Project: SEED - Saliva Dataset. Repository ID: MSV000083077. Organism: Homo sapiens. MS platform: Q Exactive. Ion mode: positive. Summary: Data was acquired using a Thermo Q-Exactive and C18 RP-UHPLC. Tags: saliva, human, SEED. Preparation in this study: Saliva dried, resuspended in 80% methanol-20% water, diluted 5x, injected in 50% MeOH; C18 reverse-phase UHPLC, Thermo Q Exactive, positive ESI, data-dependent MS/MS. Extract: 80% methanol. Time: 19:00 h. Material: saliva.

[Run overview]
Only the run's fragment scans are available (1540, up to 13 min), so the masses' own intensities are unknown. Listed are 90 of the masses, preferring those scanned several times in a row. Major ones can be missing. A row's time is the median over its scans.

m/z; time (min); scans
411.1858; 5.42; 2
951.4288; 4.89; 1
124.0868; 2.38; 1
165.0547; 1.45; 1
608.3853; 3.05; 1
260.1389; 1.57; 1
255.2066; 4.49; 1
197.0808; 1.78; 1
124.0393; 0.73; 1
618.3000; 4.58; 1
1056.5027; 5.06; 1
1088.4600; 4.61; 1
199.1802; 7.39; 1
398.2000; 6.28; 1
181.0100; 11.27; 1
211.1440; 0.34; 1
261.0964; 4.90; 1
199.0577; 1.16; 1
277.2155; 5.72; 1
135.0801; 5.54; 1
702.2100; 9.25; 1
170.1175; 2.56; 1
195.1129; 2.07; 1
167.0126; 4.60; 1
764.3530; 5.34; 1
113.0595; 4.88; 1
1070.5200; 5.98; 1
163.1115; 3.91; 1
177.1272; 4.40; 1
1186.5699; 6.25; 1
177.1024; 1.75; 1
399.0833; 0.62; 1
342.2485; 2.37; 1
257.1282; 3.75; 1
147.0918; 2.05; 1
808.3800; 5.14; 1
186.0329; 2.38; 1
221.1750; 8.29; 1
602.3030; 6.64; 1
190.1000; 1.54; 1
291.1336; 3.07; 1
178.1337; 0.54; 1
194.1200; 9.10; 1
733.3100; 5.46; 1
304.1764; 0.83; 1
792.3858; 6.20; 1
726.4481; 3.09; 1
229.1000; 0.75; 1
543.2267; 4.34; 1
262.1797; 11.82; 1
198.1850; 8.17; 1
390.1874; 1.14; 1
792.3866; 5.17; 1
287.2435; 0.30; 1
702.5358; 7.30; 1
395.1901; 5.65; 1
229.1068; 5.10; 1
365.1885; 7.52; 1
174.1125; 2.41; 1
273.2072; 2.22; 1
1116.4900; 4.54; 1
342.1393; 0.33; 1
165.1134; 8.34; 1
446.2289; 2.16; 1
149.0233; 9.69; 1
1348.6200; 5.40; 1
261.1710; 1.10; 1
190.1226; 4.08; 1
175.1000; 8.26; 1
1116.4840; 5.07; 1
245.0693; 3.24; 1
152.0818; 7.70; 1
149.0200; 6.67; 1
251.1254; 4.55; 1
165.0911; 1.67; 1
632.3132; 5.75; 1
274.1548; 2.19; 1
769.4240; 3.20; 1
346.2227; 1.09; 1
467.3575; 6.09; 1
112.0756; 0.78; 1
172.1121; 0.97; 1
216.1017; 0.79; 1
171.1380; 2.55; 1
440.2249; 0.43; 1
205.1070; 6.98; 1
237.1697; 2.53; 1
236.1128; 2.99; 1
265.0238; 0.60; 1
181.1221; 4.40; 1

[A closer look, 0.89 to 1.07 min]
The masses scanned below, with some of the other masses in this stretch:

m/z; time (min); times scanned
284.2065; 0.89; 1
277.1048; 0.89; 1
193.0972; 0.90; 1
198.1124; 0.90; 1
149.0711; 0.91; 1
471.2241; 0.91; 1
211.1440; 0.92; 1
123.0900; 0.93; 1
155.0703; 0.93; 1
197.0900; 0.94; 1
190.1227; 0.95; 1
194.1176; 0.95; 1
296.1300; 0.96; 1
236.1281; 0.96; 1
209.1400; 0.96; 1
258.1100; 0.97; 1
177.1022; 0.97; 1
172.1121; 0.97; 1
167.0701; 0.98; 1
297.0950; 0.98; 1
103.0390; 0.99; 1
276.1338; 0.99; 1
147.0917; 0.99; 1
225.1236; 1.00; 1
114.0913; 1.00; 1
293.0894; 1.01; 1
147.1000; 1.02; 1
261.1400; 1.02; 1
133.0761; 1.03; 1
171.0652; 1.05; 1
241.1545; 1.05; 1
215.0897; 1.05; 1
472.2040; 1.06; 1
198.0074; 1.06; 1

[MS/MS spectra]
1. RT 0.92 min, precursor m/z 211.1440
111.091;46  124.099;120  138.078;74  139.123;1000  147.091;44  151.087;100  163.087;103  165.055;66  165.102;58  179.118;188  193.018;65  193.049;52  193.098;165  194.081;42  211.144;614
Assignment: The ion is C11H19N2O2+. Estimated probability 0.95.

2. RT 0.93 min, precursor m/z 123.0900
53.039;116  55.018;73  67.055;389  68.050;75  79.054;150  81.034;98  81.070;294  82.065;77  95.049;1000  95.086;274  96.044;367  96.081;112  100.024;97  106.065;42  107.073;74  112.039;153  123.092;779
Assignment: Fragments with one fitting formula: 96.081 C6H10N+, 95.086 C7H11+, 82.065 C5H8N+, 81.070 C6H9+, 79.054 C6H7+. No formula scored well. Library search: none.

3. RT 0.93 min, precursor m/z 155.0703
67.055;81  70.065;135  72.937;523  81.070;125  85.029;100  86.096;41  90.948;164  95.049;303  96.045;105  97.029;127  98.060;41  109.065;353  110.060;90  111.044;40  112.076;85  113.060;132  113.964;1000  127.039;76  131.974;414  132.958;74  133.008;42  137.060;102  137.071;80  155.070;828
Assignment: Precursor loses C2H2O to 113.060, CH2O2 to 109.065, C2H4O2 to 95.049, C2H2O3 to 81.070. Fragments with one fitting formula: 113.060 C6H9O2+, 109.065 C7H9O+, 97.029 C5H5O2+, 95.049 C6H7O+, 81.070 C6H9+. No formula scored well. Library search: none.

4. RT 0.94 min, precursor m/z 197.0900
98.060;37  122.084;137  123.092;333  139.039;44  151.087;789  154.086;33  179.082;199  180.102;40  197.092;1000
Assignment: C9H13N2O3+; most likely C9H12N2O3 as [M+H]+. No structure assigned. Estimated probability 0.75.

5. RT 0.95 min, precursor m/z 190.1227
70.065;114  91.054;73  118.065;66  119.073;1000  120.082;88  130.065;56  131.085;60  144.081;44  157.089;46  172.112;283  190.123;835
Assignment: The ion is C12H16NO+. Possibly formed in the source. Estimated probability 0.99.

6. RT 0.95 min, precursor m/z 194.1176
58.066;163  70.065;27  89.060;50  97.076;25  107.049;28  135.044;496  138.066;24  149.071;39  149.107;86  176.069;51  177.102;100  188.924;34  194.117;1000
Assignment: Precursor loses C3H9N to 135.044. C11H16NO2+; most likely C11H15NO2 as [M+H]+. No structure assigned. Estimated probability 0.90.
Structure candidates for C11H15NO2 [M+H]+, most likely first: Butyl 4-aminobenzoate, CCCCOC(=O)c1ccc(N)cc1, p=0.11; 1,3-Benzodioxolylbutanamine, CCC(N)Cc1ccc2c(c1)OCO2, p=0.04; not listed, p=0.85

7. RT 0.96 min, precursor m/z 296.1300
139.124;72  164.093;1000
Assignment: Fragments with one fitting formula: 164.093 C7H10N5+, 139.124 C8H15N2+. No formula scored well. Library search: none.

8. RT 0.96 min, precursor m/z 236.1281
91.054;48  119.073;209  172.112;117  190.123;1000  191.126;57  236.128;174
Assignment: C13H18NO3+; most likely C13H17NO3 as [M+H]+. No structure assigned. Estimated probability 1.00. Class: Carboxylic acids and derivatives.
Structure candidates for C13H17NO3 [M+H]+, most likely first: CC(=O)C(C)NC(Cc1ccccc1)C(=O)O (in silico), p=0.19; not listed, p=0.81

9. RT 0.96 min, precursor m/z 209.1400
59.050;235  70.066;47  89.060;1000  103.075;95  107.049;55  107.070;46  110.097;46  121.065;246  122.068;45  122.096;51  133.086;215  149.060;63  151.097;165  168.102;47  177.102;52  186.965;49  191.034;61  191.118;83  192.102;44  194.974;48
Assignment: Fragments with one fitting formula: 133.086 C6H13O3+, 122.096 C8H12N+, 103.075 C5H11O2+, 89.060 C4H9O2+, 59.050 C3H7O+. No formula scored well. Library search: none.

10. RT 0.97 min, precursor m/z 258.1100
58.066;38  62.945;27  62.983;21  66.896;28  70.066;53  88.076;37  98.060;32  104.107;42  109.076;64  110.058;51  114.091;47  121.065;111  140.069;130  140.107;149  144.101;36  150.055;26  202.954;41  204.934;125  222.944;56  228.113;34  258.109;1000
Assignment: Appears at about the same time as scan 8, and the two masses fit one molecule, C13H17NO3, as [M+H]+ there and [M+Na]+ here. The ion is then C13H17NNaO3+.

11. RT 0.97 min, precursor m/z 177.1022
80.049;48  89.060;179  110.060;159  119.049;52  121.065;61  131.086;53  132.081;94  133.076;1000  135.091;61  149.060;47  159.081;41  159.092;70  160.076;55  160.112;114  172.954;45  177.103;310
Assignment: The ion is C10H13N2O+. Estimated probability 0.98.

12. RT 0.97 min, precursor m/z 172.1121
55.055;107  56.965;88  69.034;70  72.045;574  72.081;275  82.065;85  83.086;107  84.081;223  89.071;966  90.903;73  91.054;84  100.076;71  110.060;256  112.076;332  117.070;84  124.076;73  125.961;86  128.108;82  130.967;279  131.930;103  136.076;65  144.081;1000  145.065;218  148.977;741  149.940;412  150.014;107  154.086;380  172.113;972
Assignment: Precursor loses C2H4 to 144.081. Tentative composition C12H14N+. Possibly formed in the source.

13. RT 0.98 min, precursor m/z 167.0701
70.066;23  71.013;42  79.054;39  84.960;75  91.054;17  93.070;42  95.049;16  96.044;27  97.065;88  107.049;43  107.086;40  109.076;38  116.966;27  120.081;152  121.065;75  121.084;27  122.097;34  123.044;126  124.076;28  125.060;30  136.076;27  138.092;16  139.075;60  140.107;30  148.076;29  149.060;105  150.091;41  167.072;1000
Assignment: Precursor loses H2O to 149.060, CO to 139.075, CH2O2 to 121.065, C2H4O2 to 107.049. Fragments with one fitting formula: 123.044 C7H7O2+, 121.065 C8H9O+, 107.049 C7H7O+, 97.065 C6H9O+, 71.013 C3H3O2+. No formula scored well. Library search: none.

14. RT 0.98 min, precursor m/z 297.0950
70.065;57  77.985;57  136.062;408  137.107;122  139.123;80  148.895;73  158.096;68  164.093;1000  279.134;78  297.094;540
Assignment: Fragments with one fitting formula: 136.062 C5H6N5+, 70.065 C4H8N+. No formula scored well. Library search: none.

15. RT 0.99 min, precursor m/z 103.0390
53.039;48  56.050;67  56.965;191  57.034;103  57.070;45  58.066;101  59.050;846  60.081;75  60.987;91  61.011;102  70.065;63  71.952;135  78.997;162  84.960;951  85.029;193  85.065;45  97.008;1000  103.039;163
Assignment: Precursor loses H2O to 85.029, CO2 to 59.050, CH2O2 to 57.034. C4H7O3+; most likely C4H6O3 as [M+H]+. No structure assigned. Much of the strong signal is not assigned to this ion.

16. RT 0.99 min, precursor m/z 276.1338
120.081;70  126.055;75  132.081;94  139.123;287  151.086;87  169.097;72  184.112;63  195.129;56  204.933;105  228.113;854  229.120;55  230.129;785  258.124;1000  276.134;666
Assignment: Tentative composition C14H18N3O3+. Estimated probability 0.88.

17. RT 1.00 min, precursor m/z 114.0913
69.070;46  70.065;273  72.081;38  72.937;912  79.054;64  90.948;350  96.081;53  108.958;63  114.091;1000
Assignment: C6H12NO+; most likely C6H11NO as [M+H]+. No structure assigned.

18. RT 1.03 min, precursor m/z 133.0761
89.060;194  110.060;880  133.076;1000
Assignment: Tentative composition C8H9N2+. Much of the strong signal is not assigned to this ion.

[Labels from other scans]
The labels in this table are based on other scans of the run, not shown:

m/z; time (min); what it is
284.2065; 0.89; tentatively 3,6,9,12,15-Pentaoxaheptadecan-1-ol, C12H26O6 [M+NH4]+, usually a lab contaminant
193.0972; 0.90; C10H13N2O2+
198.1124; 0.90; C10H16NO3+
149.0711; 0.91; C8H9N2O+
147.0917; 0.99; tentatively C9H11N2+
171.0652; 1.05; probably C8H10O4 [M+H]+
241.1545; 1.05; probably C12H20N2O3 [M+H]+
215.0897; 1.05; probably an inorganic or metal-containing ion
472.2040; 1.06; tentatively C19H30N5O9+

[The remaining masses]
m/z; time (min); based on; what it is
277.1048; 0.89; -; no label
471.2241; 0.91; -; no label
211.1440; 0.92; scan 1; C11H19N2O2+
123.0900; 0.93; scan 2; no label
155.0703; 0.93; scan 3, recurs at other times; no label (perhaps background, or a peak's tail)
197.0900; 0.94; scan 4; probably C9H12N2O3 [M+H]+
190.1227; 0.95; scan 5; C12H16NO+
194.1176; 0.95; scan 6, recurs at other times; probably C11H15NO2 [M+H]+ (perhaps background, or a peak's tail)
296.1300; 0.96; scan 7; no label
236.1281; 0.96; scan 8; probably C13H17NO3 [M+H]+
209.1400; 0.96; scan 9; no label
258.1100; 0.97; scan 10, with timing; probably [M+Na]+ of the molecule that gives 236.1281 (C13H17NO3)
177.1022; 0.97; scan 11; C10H13N2O+
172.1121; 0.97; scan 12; tentatively C12H14N+
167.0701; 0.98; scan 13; no label
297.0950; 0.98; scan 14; no label
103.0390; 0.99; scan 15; probably C4H6O3 [M+H]+ (the spectrum may be mixed)
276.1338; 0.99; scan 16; tentatively C14H18N3O3+
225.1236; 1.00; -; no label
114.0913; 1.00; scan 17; probably C6H11NO [M+H]+
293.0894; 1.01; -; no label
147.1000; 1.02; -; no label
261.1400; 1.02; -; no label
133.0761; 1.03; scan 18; tentatively C8H9N2+ (the spectrum may be mixed)
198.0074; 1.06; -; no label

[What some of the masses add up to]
- At 0.96 min, 2 masses probably come from one molecule, C13H17NO3: 236.1281 [M+H]+ and 258.1100 [M+Na]+.